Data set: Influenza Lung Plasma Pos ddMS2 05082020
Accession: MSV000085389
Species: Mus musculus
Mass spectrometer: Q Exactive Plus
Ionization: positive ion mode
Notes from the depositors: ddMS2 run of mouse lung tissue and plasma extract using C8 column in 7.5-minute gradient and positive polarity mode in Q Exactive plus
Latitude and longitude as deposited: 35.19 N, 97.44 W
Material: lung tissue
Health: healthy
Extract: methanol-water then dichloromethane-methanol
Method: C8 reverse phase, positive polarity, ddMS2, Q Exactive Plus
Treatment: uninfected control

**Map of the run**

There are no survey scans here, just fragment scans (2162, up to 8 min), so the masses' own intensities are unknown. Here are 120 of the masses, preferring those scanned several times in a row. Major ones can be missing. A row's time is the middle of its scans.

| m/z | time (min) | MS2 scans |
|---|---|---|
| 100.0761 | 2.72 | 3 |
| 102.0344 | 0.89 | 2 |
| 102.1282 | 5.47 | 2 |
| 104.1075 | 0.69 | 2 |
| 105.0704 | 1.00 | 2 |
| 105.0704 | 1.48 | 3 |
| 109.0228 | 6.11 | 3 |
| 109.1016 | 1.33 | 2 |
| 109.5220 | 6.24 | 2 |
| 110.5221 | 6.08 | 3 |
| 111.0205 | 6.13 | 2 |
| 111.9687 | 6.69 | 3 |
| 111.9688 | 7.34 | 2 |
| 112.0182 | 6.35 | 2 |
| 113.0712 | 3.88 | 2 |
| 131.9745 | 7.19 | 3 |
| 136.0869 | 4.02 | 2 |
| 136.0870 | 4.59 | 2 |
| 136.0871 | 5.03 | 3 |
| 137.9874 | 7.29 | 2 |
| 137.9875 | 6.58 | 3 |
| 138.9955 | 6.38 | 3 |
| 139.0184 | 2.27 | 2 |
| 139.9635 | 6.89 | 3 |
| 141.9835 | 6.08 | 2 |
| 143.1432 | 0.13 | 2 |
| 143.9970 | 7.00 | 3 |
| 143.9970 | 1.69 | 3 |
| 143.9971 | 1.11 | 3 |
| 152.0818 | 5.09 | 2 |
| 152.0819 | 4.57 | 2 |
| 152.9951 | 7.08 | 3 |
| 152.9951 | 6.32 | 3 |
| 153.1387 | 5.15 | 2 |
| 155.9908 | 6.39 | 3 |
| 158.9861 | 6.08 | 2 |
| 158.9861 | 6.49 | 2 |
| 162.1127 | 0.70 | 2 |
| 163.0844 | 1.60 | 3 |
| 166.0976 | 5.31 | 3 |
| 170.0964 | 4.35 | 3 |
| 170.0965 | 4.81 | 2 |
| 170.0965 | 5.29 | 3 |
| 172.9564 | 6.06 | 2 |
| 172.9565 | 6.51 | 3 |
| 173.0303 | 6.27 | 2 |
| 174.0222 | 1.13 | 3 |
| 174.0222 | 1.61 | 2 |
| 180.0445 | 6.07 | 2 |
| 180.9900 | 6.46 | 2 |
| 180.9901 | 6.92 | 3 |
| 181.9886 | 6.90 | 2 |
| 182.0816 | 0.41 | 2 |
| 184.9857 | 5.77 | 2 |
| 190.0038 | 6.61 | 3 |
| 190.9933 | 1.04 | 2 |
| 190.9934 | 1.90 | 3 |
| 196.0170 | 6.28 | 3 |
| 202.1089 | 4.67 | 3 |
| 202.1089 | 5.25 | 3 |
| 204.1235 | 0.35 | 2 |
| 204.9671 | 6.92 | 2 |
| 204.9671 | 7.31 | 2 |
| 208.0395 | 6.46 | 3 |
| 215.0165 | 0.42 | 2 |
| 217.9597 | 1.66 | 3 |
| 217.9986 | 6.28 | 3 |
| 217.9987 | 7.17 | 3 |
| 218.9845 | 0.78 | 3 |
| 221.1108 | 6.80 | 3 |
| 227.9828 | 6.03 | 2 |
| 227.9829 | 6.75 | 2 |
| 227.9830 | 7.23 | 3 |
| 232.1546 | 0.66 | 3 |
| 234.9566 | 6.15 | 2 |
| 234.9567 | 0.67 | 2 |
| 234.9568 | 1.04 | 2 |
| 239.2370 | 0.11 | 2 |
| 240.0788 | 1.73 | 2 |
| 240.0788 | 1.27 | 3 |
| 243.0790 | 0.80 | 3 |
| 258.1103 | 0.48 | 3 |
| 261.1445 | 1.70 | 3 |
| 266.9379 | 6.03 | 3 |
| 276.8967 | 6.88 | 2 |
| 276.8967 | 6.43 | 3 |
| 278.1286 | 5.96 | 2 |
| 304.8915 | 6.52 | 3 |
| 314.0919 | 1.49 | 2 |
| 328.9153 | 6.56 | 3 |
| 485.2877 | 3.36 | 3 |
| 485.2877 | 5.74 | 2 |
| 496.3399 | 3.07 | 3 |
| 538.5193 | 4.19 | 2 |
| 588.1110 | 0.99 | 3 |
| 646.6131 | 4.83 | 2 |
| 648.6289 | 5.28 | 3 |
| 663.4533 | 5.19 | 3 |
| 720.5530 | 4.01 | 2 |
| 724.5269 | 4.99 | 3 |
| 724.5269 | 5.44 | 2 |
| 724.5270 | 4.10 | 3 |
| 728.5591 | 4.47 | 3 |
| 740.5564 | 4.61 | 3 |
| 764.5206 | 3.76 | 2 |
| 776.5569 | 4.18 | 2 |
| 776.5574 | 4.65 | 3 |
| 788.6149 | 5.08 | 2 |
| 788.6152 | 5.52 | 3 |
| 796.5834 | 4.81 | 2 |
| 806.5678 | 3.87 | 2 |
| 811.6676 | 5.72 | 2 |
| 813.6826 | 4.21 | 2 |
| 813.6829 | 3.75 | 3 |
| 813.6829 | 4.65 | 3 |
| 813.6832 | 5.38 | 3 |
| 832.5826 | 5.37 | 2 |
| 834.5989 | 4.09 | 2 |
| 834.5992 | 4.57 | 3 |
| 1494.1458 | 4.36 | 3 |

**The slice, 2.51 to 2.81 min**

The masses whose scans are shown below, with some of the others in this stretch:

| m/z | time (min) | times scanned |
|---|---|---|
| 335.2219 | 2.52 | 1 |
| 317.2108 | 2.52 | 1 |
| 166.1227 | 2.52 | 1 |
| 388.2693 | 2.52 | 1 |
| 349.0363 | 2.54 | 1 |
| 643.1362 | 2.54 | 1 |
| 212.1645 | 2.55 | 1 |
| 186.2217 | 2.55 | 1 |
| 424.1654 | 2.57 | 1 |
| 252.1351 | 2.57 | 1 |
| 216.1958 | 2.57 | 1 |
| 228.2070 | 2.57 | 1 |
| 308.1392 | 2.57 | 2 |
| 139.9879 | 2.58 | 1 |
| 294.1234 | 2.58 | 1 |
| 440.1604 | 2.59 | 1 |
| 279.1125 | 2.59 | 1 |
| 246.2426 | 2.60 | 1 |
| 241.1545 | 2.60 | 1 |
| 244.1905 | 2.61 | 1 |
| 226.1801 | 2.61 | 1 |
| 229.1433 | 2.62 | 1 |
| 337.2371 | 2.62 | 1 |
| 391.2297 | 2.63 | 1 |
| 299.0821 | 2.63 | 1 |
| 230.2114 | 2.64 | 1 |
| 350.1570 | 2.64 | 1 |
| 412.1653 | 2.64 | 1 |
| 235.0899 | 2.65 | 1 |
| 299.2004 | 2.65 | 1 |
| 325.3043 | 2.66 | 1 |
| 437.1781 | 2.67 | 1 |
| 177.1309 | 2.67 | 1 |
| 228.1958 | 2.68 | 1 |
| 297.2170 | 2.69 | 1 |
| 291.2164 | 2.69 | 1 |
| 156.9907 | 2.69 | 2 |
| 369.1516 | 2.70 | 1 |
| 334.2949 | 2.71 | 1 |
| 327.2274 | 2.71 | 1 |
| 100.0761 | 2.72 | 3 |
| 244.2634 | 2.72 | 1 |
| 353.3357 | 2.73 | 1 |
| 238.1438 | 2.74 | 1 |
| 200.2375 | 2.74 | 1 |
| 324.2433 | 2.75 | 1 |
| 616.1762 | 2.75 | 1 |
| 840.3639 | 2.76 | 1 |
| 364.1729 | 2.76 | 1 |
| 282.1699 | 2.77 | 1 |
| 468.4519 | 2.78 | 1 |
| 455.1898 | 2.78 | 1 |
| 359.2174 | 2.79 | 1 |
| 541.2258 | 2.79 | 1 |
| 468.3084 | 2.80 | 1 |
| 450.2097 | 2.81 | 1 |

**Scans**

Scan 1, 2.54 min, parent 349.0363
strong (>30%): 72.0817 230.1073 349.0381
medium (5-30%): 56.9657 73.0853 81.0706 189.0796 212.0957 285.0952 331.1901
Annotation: By mass alone: 81.0706 C6H9+, 72.0817 C4H10N+. Formula: undetermined. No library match.

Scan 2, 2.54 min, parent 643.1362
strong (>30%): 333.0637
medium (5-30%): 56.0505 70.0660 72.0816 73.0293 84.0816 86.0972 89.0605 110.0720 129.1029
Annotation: By mass alone: 129.1029 C6H13N2O+, 110.0720 C5H8N3+, 89.0605 C4H9O2+, 86.0972 C5H12N+, 84.0816 C5H10N+, 73.0293 C3H5O2+, 72.0816 C4H10N+, 70.0660 C4H8N+, 56.0505 C3H6N+. Often a marker: 84.0816 (lysine or pipecolate immonium), 70.0660 (proline immonium); isomers are possible. Formula: undetermined. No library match.

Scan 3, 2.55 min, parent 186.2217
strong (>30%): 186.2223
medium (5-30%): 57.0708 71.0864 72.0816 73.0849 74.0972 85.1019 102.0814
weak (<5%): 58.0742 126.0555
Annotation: Tentative composition C12H28N+.
Peak assignments:
57.0708: C4H9+
71.0864: C5H11+
72.0816: C4H10N+
74.0972: C4H12N+
85.1019: C6H13+
186.2223: C12H28N+ (precursor)

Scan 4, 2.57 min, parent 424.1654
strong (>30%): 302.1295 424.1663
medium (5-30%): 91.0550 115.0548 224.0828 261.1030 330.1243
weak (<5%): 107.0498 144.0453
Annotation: [M+H]+ of C26H21N3O3, probably coelenterazine, Oc1ccc(Cc2nc3c(Cc4ccccc4)nc(-c4ccc(O)cc4)cn3c2O)cc1.
Candidates for C26H21N3O3 [M+H]+, with the chance of each:
coelenterazine, Oc1ccc(Cc2nc3c(Cc4ccccc4)nc(-c4ccc(O)cc4)cn3c2O)cc1: 0.80
none of these: 0.20
Peak assignments:
91.0550: C7H7+ benzyl/tropylium
107.0498: C7H7O+ hydroxybenzyl
115.0548: C9H7+
144.0453: C9H6NO+
224.0828: C13H10N3O+
261.1030: C17H13N2O+
302.1295: C19H16N3O+
330.1243: C20H16N3O2+
424.1663: C26H22N3O3+ (precursor)

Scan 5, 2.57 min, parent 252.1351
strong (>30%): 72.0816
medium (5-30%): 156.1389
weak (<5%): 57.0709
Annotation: By mass alone: 72.0816 C4H10N+. Ranked ion formulas (unconfirmed): C10H23NO4P+ 0.21. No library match.

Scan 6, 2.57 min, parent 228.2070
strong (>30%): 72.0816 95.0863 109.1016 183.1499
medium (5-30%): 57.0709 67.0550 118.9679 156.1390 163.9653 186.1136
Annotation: Ion formula C12H26N3O+; adduct and structure open. A better scan would help confirm this.
Peak assignments:
57.0709: C4H9+
67.0550: C5H7+
72.0816: C4H10N+
95.0863: C7H11+
109.1016: C8H13+
156.1390: C9H18NO+
183.1499: C10H19N2O+

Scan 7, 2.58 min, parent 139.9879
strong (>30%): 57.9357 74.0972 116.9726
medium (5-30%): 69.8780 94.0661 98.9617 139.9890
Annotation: Reads as inorganic or metal-containing ion.

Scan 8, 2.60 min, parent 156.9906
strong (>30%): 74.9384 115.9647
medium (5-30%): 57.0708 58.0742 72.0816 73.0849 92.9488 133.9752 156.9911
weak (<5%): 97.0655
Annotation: Reads as inorganic or metal-containing ion.

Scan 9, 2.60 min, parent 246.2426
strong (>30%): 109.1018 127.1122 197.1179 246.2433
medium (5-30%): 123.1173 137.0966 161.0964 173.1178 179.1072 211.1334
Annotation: Likely formula C14H28O2 ([M+NH4]+, ion C14H32NO2+).
Peak assignments:
109.1018: C8H13+
123.1173: C9H15+
127.1122: C8H15O+
246.2433: C14H32NO2+ (precursor)

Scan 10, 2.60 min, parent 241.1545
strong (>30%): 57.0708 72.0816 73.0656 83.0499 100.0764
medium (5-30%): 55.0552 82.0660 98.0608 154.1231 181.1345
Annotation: Tentative composition C12H21N2O3+.
Peak assignments:
55.0552: C4H7+
57.0708: C4H9+
72.0816: C4H10N+
73.0656: C4H9O+
82.0660: C5H8N+
83.0499: C5H7O+
98.0608: C5H8NO+
100.0764: C5H10NO+
154.1231: C9H16NO+
181.1345: C10H17N2O+

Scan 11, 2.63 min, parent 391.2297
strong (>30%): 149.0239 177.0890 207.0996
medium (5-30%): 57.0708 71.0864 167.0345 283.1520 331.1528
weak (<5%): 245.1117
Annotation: [M+H]+ of C15H30N6O6, probably Hexa(methoxymethyl)melamine, COCN(COC)c1nc(N(COC)COC)nc(N(COC)COC)n1. Likely class: Organonitrogen compounds.
Candidates for C15H30N6O6 [M+H]+, with the chance of each:
Hexa(methoxymethyl)melamine, COCN(COC)c1nc(N(COC)COC)nc(N(COC)COC)n1: 0.76
none of these: 0.24
Peak assignments:
57.0708: C4H9+
71.0864: C5H11+
149.0239: C8H5O3+
167.0345: C8H7O4+

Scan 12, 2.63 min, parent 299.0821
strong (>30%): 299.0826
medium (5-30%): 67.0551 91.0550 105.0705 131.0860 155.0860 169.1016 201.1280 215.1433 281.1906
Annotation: By mass alone: 169.1016 C13H13+, 155.0860 C12H11+, 131.0860 C10H11+, 105.0705 C8H9+, 91.0550 C7H7+, 67.0551 C5H7+. Often a marker: 91.0550 (benzyl or tropylium); isomers are possible. Formula: undetermined. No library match.

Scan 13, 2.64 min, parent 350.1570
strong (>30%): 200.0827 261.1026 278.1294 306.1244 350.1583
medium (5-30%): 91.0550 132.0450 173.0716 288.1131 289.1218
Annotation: By mass alone: 91.0550 C7H7+. Formula: undetermined. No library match.

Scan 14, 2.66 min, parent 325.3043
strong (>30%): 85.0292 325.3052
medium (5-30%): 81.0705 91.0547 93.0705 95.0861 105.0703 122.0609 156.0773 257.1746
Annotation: By mass alone: 122.0609 C7H8NO+, 105.0703 C8H9+, 95.0861 C7H11+, 93.0705 C7H9+, 91.0547 C7H7+, 85.0292 C4H5O2+, 81.0705 C6H9+. Formula: undetermined. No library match.

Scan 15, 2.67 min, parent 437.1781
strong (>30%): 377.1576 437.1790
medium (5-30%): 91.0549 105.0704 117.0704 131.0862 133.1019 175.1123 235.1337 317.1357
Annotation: Likely formula C20H30O9 ([M+Na]+, ion C20H30NaO9+). Likely class: Carboxylic acids and derivatives.
Peak assignments:
91.0549: C7H7+
105.0704: C8H9+
117.0704: C9H9+
131.0862: C10H11+
133.1019: C10H13+
175.1123: C12H15O+
235.1337: C14H19O3+
437.1790: C20H30NaO9+ (precursor)

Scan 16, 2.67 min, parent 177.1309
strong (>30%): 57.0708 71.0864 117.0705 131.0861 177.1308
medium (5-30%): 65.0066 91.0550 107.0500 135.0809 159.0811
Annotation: Likely formula C9H20OS ([M+H]+, ion C9H21OS+).
Peak assignments:
57.0708: C4H9+
65.0066: CH5OS+
71.0864: C5H11+
177.1308: C9H21OS+ (precursor)

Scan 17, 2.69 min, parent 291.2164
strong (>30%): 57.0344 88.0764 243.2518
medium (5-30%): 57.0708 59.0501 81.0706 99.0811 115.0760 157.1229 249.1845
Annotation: Likely formula C15H30O5 ([M+H]+, ion C15H31O5+). A better scan would help confirm this.
Candidates for C15H30O5 [M+H]+, with the chance of each:
C=CCOCC(C)OCC(C)OCC(C)OCC(C)O: 0.34
2-[2-[2-(2-prop-2-enoxypropoxy)propoxy]propoxy]propan-1-ol, C=CCOC(C)COC(C)COC(C)COC(C)CO: 0.21
C=CCOCC(CC)(CO)COCC(CC)(CO)CO: 0.03
none of these: 0.42
Peak assignments:
57.0344: C3H5O+
57.0708: C4H9+
59.0501: C3H7O+
81.0706: C6H9+
99.0811: C6H11O+
115.0760: C6H11O2+
157.1229: C9H17O2+

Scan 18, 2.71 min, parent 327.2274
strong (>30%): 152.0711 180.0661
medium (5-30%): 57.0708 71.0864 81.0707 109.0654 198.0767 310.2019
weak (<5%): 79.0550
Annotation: Likely formula C17H27NO4 ([M+NH4]+, ion C17H31N2O4+).
Peak assignments:
57.0708: C4H9+
71.0864: C5H11+
79.0550: C6H7+
81.0707: C6H9+
109.0654: C7H9O+
152.0711: C8H10NO2+
198.0767: C9H12NO4+
310.2019: C17H28NO4+

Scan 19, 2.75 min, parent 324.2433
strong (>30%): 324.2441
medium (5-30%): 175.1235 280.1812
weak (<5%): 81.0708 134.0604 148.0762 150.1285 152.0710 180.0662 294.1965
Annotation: Ion formula C21H30N3+; adduct and structure open.

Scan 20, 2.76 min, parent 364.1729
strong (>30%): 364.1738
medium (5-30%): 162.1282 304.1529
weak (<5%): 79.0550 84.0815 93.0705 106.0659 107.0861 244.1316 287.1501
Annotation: Likely formula C17H27NO6 ([M+Na]+, ion C17H27NNaO6+).
Peak assignments:
79.0550: C6H7+
84.0815: C5H10N+
93.0705: C7H9+
106.0659: C7H8N+
107.0861: C8H11+
162.1282: C11H16N+
244.1316: C13H19NNaO2+
287.1501: C14H23O6+
304.1529: C15H23NNaO4+
364.1738: C17H27NNaO6+ (precursor)

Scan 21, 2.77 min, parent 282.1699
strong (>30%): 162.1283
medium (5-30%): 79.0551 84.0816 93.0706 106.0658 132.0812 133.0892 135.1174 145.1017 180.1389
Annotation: Likely formula C15H23NO4 ([M+H]+, ion C15H24NO4+).
Peak assignments:
79.0551: C6H7+
84.0816: C5H10N+
93.0706: C7H9+
106.0658: C7H8N+
132.0812: C9H10N+
133.0892: C9H11N+•
135.1174: C10H15+
145.1017: C11H13+
162.1283: C11H16N+
180.1389: C11H18NO+

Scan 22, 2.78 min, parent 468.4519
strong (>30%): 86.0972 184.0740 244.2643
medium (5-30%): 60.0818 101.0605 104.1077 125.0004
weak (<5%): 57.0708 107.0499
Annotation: By mass alone: 104.1077 C5H14NO+, 101.0605 C5H9O2+, 86.0972 C5H12N+, 60.0818 C3H10N+. Formula: undetermined. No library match.

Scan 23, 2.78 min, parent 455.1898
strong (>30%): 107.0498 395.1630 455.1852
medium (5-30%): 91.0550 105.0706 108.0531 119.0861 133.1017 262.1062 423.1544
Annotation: By mass alone: 133.1017 C10H13+, 119.0861 C9H11+, 107.0498 C7H7O+, 105.0706 C8H9+, 91.0550 C7H7+. Often a marker: 91.0550 (benzyl or tropylium); isomers are possible. Formula: undetermined. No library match.

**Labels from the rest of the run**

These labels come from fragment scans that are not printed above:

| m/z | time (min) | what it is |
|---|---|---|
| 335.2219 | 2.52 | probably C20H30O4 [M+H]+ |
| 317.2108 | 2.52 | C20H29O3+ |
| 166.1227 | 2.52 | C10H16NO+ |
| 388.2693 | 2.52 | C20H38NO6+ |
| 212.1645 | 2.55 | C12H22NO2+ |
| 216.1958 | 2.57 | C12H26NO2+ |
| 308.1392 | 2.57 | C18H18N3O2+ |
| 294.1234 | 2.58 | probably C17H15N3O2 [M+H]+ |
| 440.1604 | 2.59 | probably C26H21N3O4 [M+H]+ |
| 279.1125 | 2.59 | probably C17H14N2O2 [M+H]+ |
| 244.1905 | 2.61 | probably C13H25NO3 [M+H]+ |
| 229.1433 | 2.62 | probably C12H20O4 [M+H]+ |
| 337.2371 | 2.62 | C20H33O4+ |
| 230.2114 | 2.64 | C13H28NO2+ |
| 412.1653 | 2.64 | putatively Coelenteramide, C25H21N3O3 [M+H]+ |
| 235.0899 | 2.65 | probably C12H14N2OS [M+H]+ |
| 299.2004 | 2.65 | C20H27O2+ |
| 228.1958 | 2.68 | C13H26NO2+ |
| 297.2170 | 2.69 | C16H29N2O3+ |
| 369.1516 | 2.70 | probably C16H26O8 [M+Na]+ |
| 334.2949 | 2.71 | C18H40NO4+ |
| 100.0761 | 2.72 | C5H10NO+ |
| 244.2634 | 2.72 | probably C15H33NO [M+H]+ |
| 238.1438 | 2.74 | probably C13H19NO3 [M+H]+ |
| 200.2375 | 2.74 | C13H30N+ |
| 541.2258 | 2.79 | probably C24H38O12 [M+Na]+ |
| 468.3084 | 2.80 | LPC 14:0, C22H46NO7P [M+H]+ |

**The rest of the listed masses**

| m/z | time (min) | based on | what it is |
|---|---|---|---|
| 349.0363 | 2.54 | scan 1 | unlabelled |
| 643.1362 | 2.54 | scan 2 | unlabelled |
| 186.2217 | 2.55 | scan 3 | tentatively C12H28N+ |
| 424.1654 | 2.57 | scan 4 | likely coelenterazine, C26H21N3O3 [M+H]+ |
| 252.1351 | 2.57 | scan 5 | unlabelled |
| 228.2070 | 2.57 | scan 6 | probably C12H26N3O+ |
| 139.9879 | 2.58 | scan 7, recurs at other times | probably an inorganic or metal-containing ion (perhaps background, or a peak's tail) |
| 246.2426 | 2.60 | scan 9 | probably C14H28O2 [M+NH4]+ |
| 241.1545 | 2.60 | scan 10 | tentatively C12H21N2O3+ |
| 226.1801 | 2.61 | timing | probably [M+H-H2O]+ of the molecule that gives 244.1905 (C13H25NO3) |
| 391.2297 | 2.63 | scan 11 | likely Hexa(methoxymethyl)melamine, C15H30N6O6 [M+H]+, usually a lab contaminant |
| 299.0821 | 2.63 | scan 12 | unlabelled |
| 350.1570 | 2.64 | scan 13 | unlabelled |
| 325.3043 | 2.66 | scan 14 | unlabelled |
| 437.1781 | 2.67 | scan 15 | probably C20H30O9 [M+Na]+ |
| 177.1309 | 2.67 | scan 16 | probably C9H20OS [M+H]+ |
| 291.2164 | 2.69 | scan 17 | probably C15H30O5 [M+H]+ |
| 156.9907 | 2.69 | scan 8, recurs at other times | probably an inorganic or metal-containing ion (perhaps background, or a peak's tail) |
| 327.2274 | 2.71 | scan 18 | probably C17H27NO4 [M+NH4]+ |
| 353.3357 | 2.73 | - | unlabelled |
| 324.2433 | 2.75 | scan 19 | probably C21H30N3+ |
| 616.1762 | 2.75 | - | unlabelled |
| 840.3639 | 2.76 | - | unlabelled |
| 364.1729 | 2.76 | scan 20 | probably C17H27NO6 [M+Na]+ |
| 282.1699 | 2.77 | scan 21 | probably C15H23NO4 [M+H]+ |
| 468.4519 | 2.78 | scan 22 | unlabelled |
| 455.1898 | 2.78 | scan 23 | unlabelled |
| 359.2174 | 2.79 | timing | probably [M+NH4]+ of the molecule that gives 364.1729 (C17H27NO6) |
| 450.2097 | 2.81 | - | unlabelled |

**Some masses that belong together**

- At 2.61 min, 2 masses probably come from one molecule, C13H25NO3: 244.1905 [M+H]+ and 226.1801 [M+H-H2O]+.
- At 2.76 min, 2 masses probably come from one molecule, C17H27NO6: 364.1729 [M+Na]+ and 359.2174 [M+NH4]+.